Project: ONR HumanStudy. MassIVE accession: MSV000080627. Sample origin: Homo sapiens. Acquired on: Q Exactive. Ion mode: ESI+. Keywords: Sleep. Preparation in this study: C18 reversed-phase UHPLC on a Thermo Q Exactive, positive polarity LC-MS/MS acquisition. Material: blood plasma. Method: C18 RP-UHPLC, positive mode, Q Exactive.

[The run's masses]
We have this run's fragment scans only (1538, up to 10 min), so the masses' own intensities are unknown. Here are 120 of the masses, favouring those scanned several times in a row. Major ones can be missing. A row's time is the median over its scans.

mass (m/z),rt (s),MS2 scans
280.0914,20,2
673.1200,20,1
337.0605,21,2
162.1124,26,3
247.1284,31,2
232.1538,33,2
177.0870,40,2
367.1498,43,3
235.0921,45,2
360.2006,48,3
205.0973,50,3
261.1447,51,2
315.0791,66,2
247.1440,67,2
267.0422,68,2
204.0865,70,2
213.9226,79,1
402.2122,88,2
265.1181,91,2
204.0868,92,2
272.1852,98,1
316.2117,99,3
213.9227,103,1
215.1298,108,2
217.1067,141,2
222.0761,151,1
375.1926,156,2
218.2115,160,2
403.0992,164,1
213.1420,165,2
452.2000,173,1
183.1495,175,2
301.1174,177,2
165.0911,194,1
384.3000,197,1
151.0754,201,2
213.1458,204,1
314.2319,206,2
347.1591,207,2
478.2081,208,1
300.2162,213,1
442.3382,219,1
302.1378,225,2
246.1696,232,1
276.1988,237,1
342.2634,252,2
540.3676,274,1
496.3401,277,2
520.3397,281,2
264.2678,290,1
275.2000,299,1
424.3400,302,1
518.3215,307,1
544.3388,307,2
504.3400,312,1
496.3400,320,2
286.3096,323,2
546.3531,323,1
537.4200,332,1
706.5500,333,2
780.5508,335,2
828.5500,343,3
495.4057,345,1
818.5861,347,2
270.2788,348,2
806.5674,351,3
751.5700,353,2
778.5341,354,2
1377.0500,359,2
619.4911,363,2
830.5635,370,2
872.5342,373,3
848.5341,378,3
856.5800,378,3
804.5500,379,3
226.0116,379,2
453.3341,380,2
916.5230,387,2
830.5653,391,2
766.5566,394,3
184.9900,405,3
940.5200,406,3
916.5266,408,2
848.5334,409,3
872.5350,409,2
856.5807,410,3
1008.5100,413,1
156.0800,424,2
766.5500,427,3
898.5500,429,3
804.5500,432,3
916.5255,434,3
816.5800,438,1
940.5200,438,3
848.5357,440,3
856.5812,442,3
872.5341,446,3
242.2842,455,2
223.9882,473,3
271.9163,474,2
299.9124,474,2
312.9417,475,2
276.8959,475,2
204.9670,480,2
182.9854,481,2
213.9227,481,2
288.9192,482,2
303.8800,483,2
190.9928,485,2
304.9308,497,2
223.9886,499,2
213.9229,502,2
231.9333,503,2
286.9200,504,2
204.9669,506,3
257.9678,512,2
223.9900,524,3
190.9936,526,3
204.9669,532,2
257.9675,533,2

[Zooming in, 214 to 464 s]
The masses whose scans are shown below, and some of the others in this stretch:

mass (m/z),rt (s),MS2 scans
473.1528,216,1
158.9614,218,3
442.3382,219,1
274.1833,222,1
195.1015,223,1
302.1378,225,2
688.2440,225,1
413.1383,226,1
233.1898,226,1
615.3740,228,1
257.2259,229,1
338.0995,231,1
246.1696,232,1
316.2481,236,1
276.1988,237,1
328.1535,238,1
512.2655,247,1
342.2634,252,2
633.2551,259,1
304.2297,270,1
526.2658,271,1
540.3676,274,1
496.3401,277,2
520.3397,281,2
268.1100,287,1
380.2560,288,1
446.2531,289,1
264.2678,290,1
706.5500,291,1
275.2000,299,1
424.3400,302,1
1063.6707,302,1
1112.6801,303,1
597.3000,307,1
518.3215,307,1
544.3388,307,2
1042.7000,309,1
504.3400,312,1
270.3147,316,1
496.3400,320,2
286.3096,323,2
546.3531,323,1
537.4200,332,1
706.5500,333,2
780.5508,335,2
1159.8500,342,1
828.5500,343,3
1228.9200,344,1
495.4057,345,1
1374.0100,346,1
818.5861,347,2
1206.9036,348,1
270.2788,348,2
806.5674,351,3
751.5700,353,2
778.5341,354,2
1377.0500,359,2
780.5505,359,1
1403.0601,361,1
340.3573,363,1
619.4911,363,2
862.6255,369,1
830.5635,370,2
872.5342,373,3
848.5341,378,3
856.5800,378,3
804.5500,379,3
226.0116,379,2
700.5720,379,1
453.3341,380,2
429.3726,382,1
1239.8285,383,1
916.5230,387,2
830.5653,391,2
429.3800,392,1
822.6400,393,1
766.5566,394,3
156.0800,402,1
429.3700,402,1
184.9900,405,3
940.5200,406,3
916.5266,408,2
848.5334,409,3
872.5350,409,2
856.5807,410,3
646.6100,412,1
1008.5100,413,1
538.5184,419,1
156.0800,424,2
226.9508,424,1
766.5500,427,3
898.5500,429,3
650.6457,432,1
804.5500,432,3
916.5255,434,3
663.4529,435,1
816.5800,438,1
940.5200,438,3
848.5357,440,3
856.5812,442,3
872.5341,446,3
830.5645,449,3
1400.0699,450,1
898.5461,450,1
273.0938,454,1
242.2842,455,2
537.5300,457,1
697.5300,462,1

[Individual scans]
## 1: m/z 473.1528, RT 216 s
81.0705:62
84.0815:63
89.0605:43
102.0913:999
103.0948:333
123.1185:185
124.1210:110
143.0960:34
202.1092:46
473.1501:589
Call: By mass alone: 84.0815 C5H10N+, 81.0705 C6H9+. No confident formula. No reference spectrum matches.

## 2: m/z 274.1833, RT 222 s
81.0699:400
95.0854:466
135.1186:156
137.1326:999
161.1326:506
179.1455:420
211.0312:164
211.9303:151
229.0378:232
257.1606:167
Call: Best ion formula, uncertain: C14H28NO2S+.
Peak assignments: 81.0699 C6H9+; 95.0854 C7H11+; 137.1326 C10H17+; 161.1326 C12H17+

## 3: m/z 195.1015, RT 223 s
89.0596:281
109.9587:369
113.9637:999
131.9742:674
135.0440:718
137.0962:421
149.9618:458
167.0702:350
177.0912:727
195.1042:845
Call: Losses from the precursor: H2O to 177.0912, C2H4 to 167.0702. By mass alone: 137.0962 C9H13O+, 89.0596 C4H9O2+. Commonly read as 89.0596 (polyethylene glycol unit), though other structures fit. No confident formula. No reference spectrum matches.

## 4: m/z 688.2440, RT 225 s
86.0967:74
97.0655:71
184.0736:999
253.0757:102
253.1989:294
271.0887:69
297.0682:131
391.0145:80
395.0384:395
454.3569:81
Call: By mass alone: 97.0655 C6H9O+, 86.0967 C5H12N+. No confident formula. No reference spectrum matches.

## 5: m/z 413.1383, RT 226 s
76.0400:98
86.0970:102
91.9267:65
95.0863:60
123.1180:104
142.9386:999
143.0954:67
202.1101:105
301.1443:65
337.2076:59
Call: Best ion formula, uncertain: C21H22ClN4O3+. Much of the strong signal is not assigned to this ion.

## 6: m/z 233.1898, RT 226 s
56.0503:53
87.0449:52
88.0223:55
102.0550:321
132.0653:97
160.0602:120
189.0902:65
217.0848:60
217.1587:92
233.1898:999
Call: No confident formula. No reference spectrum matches.

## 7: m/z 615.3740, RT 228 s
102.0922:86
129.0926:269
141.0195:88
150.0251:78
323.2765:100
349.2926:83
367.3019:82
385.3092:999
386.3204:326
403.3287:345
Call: The ion is C32H55O11+. This scan alone may not settle the call.

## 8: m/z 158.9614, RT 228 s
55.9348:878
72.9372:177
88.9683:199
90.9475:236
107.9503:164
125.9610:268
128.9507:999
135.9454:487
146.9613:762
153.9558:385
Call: Likely salt cluster ion.

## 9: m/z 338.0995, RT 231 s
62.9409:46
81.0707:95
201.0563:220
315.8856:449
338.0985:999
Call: Best ion formula, uncertain: C17H17NNaO5+. Another ion of the same compound would help confirm this.

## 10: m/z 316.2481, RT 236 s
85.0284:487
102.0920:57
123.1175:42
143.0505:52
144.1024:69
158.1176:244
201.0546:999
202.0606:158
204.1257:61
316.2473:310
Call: The ion is C17H34NO4+. Much of the strong signal is not assigned to this ion.

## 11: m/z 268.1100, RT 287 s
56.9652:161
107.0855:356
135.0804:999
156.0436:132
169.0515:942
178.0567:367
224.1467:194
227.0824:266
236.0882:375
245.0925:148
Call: Reads as calcium adduct ion (CaC11H20N2O3+).

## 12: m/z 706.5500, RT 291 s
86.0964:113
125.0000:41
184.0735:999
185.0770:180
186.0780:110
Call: By mass alone: 86.0964 C5H12N+. Candidate ion formulas, none certain: C37H77N3O7P+ 0.27. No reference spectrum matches.

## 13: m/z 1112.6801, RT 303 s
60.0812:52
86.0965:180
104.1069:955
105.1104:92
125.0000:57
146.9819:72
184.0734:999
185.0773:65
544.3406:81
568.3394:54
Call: By mass alone: 104.1069 C5H14NO+, 86.0965 C5H12N+, 60.0812 C3H10N+. Commonly read as 104.1069 (choline), though other structures fit. No confident formula. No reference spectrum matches.

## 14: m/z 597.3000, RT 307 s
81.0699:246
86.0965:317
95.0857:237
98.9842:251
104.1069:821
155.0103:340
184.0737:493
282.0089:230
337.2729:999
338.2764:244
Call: By mass alone: 104.1069 C5H14NO+, 95.0857 C7H11+, 86.0965 C5H12N+, 81.0699 C6H9+. Commonly read as 104.1069 (choline), though other structures fit. No confident formula. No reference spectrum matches.

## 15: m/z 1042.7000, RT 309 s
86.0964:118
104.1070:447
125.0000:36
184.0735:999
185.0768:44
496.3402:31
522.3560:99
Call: By mass alone: 104.1070 C5H14NO+, 86.0964 C5H12N+. Commonly read as 104.1070 (choline), though other structures fit. No confident formula. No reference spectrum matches.

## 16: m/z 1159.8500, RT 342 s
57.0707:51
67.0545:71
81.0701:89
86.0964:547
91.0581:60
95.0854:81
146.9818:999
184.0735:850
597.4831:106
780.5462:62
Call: By mass alone: 95.0854 C7H11+, 86.0964 C5H12N+, 81.0701 C6H9+, 67.0545 C5H7+, 57.0707 C4H9+. No confident formula. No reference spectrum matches.

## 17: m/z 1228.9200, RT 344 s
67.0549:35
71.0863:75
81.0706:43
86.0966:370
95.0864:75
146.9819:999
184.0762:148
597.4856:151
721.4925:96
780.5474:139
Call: By mass alone: 95.0864 C7H11+, 86.0966 C5H12N+, 71.0863 C5H11+. No confident formula. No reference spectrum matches.

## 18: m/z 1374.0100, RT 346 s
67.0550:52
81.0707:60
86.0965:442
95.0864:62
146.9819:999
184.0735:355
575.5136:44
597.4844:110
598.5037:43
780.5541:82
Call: By mass alone: 95.0864 C7H11+, 86.0965 C5H12N+, 81.0707 C6H9+, 67.0550 C5H7+. No confident formula. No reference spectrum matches.

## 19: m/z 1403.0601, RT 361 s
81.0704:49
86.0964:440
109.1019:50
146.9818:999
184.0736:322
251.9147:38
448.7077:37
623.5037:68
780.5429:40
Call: By mass alone: 109.1019 C8H13+, 86.0964 C5H12N+. No confident formula. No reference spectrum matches.

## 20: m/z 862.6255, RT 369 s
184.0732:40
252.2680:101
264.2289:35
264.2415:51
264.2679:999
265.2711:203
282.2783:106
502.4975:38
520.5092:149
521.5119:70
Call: C46H87NO13, seen as [M+H]+: Hex2Cer 18:1;O2/16:0. Belongs to dihexosylceramide.
Peak assignments: 252.2680 C17H34N+; 264.2679 C18H34N+; 282.2783 C18H36NO+; 502.4975 C34H64NO+; 520.5092 C34H66NO2+

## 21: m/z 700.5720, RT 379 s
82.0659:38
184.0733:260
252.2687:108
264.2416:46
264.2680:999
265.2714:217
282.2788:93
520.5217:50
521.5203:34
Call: The fragments point to hexosylceramide: HexCer 18:1;O2/16:0, C40H77NO8, [M+H]+.
Peak assignments: 252.2687 C17H34N+; 264.2680 C18H34N+; 282.2788 C18H36NO+

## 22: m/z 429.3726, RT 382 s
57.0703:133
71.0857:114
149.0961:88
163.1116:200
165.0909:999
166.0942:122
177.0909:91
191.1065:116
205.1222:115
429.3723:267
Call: The ion is C29H49O2+. Likely class: Prenol lipids.
Peak assignments: 57.0703 C4H9+; 71.0857 C5H11+; 149.0961 C10H13O+; 163.1116 C11H15O+; 165.0909 C10H13O2+; 177.0909 C11H13O2+; 191.1065 C12H15O2+; 205.1222 C13H17O2+; 429.3723 C29H49O2+ (precursor)

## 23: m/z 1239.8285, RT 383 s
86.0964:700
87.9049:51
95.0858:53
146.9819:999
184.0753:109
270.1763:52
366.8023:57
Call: By mass alone: 95.0858 C7H11+, 86.0964 C5H12N+. No confident formula. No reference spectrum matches.

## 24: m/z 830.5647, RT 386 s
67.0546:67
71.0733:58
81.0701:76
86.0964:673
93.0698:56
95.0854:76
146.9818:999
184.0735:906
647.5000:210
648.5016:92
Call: The ion is C46H82NNaO8P+. Likely class: Glycerophospholipids.
Peak assignments: 67.0546 C5H7+; 81.0701 C6H9+; 86.0964 C5H12N+; 93.0698 C7H9+; 95.0854 C7H11+; 146.9818 C2H5NaO4P+

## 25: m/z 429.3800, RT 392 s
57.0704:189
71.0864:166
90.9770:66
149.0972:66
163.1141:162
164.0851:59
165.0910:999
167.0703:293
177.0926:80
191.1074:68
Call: By mass alone: 71.0864 C5H11+, 57.0704 C4H9+. Candidate ion formulas, none certain: C23H49N4O3+ 0.22. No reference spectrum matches.

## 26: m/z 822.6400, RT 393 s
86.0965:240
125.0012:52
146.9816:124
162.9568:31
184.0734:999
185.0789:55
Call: Ion C48H89NO7P+, likely [M+H]+ of C48H88NO7P; structure open. Likely class: Glycerophospholipids.
Peak assignments: 86.0965 C5H12N+; 184.0734 C5H15NO4P+

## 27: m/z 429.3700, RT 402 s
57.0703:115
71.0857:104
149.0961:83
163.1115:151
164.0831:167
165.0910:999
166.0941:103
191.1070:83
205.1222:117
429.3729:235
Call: The ion is C29H49O2+. Likely class: Prenol lipids.
Chance of each structure for C29H48O2 [M+H]+: Cc1c(C)c2c(c(C)c1O)CCC(C)(C=CCC(C)CCCC(C)CCCC(C)C)O2 26%; none of these 74%
Peak assignments: 57.0703 C4H9+; 71.0857 C5H11+; 149.0961 C10H13O+; 163.1115 C11H15O+; 164.0831 C10H12O2+•; 165.0910 C10H13O2+; 191.1070 C12H15O2+; 205.1222 C13H17O2+; 429.3729 C29H49O2+ (precursor)

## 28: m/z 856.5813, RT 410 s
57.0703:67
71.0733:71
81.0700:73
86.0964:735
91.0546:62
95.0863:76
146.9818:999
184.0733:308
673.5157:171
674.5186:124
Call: [M+Na]+ of PC 40:6, C48H84NO8P.
Peak assignments: 57.0703 C4H9+; 81.0700 C6H9+; 86.0964 C5H12N+; 91.0546 C7H7+; 95.0863 C7H11+; 146.9818 C2H5NaO4P+

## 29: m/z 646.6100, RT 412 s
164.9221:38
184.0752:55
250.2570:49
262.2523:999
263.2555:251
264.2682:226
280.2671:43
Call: Ion C42H80NO3+, likely [M+H]+ of C42H79NO3; structure open. Likely class: Sphingolipids.
Peak assignments: 262.2523 C18H32N+; 264.2682 C18H34N+

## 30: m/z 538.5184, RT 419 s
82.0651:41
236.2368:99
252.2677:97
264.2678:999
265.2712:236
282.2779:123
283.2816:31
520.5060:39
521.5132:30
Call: [M+H]+ of Cer 18:1;O2/16:0, C34H67NO3 (rule-based lipid annotation).
Peak assignments: 82.0651 C5H8N+; 236.2368 C16H30N+; 252.2677 C17H34N+; 264.2678 C18H34N+; 282.2779 C18H36NO+

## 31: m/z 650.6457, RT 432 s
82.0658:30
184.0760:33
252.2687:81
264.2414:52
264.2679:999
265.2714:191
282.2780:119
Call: Lipid: Cer 18:1;O2/24:0 (C42H83NO3, [M+H]+).
Peak assignments: 252.2687 C17H34N+; 264.2679 C18H34N+; 282.2780 C18H36NO+

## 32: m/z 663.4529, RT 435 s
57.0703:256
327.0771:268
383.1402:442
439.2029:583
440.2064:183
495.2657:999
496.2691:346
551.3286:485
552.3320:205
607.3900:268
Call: Neutral formula C42H63O4P ([M+H]+); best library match Tris(2,4-di-tert-butylphenyl)phosphate, SMILES c1cc(C(C)(C)C)cc(C(C)(C)C)c1OP(=O)(Oc1ccc(C(C)(C)C)cc1C(C)(C)C)Oc1ccc(C(C)(C)C)cc1C(C)(C)C. (Organic acids and derivatives / Organic phosphoric acids and derivatives).
Peak assignments: 327.0771 C18H16O4P+; 383.1402 C22H24O4P+; 439.2029 C26H32O4P+; 495.2657 C30H40O4P+; 551.3286 C34H48O4P+; 607.3900 C38H56O4P+ loss of C4H8

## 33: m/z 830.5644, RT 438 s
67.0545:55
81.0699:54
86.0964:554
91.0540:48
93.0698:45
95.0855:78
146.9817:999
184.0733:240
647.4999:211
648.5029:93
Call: Ion C46H82NNaO8P+, likely [M+Na]+ of C46H82NO8P; structure open. Likely class: Glycerophospholipids.
Peak assignments: 67.0545 C5H7+; 81.0699 C6H9+; 86.0964 C5H12N+; 91.0540 C7H7+; 93.0698 C7H9+; 95.0855 C7H11+; 146.9817 C2H5NaO4P+

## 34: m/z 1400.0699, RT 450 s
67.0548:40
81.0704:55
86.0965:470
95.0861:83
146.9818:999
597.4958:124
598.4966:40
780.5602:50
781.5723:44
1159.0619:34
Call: By mass alone: 95.0861 C7H11+, 86.0965 C5H12N+, 81.0704 C6H9+. Commonly read as 86.0965 (leucine or isoleucine immonium), though other structures fit. No confident formula. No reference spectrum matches.

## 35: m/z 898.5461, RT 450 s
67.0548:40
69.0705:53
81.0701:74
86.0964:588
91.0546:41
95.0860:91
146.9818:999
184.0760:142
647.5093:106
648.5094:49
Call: By mass alone: 95.0860 C7H11+, 86.0964 C5H12N+, 81.0701 C6H9+, 69.0705 C5H9+. No confident formula. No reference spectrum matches.

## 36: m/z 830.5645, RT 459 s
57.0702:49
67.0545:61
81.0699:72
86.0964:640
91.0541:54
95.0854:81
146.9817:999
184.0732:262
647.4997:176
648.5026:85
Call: Ion C46H82NNaO8P+, likely [M+Na]+ of C46H82NO8P; structure open. Likely class: Glycerophospholipids.
Peak assignments: 57.0702 C4H9+; 67.0545 C5H7+; 81.0699 C6H9+; 86.0964 C5H12N+; 91.0541 C7H7+; 95.0854 C7H11+; 146.9817 C2H5NaO4P+

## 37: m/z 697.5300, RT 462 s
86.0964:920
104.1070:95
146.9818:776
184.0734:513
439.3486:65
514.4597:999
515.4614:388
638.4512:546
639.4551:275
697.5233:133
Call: [M+Na]+ of SM 32:1;O2, C37H75N2O6P.
Peak assignments: 86.0964 C5H12N+; 104.1070 C5H14NO+; 146.9818 C2H5NaO4P+; 638.4512 C34H66NNaO6P+ loss of C3H9N; 697.5233 C37H75N2NaO6P+ (precursor)

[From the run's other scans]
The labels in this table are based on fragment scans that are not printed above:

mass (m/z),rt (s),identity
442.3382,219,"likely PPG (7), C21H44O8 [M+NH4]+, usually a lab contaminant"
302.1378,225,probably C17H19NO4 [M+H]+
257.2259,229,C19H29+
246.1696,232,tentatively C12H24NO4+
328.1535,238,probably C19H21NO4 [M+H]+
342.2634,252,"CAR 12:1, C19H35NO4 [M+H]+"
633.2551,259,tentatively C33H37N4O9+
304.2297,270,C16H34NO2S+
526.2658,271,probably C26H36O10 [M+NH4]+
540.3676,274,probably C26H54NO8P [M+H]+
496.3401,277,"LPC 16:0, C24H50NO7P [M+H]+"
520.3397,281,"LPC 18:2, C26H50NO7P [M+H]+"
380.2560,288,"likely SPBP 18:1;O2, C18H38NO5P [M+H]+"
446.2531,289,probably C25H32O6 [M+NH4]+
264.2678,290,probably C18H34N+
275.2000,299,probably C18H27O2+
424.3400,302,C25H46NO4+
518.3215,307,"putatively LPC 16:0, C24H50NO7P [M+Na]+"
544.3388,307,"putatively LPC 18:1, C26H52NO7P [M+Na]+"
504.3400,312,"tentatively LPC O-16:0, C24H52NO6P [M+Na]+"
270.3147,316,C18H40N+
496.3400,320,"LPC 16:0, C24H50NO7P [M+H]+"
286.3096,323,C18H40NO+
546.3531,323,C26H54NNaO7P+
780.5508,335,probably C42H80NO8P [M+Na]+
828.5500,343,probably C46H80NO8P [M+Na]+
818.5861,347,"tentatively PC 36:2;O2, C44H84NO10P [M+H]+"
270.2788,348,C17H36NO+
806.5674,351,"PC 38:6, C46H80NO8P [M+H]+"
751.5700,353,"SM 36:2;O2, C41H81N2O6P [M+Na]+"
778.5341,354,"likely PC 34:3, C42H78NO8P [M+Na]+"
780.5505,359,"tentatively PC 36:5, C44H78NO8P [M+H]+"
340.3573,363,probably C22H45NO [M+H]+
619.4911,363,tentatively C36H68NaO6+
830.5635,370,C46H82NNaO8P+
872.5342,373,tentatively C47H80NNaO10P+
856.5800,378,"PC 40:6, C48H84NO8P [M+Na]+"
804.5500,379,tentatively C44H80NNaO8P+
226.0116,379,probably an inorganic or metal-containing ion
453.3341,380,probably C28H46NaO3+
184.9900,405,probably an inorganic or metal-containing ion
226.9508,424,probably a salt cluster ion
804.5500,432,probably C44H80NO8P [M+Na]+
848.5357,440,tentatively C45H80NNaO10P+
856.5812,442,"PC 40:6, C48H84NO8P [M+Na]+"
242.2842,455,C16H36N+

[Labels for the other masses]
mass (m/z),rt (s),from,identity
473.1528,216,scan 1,unknown
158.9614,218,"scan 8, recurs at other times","probably a salt cluster ion (perhaps background, or a peak's tail)"
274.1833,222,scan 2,tentatively C14H28NO2S+
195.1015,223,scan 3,unknown
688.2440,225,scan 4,unknown
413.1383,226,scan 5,tentatively C21H22ClN4O3+ (the spectrum may be mixed)
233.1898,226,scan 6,unknown
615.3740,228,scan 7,probably C32H55O11+
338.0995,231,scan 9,tentatively C17H17NNaO5+
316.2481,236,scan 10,probably C17H34NO4+ (the spectrum may be mixed)
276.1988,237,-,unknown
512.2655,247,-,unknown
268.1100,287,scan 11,probably a calcium adduct ion
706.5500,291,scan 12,unknown
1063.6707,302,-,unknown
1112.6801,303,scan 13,unknown
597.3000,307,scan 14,unknown
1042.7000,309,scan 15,unknown
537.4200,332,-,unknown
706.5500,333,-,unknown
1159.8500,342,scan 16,unknown
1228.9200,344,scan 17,unknown
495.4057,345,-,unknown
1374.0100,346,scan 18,unknown
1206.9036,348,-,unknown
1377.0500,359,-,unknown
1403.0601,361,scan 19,unknown
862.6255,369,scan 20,"putatively Hex2Cer 18:1;O2/16:0, C46H87NO13 [M+H]+"
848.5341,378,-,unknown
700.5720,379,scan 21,"HexCer 18:1;O2/16:0, C40H77NO8 [M+H]+"
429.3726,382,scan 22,C29H49O2+
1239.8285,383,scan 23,unknown
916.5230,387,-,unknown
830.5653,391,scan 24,C46H82NNaO8P+
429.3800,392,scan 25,unknown
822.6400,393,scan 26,probably C48H88NO7P [M+H]+
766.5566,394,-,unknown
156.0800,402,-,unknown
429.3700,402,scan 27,C29H49O2+
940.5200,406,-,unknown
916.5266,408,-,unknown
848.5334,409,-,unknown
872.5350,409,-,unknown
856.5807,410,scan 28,"PC 40:6, C48H84NO8P [M+Na]+"
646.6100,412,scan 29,probably C42H79NO3 [M+H]+
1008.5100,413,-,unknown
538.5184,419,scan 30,"Cer 18:1;O2/16:0, C34H67NO3 [M+H]+"
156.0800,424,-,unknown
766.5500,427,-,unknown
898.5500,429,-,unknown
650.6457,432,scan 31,"Cer 18:1;O2/24:0, C42H83NO3 [M+H]+"
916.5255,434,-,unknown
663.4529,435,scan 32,"putatively Tris(2,4-di-tert-butylphenyl)phosphate, C42H63O4P [M+H]+, usually a lab contaminant"
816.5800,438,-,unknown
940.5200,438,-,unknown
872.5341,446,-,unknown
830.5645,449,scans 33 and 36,probably C46H82NO8P [M+Na]+
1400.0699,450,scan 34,unknown
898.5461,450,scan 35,unknown
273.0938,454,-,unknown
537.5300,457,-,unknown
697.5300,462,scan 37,"SM 32:1;O2, C37H75N2O6P [M+Na]+"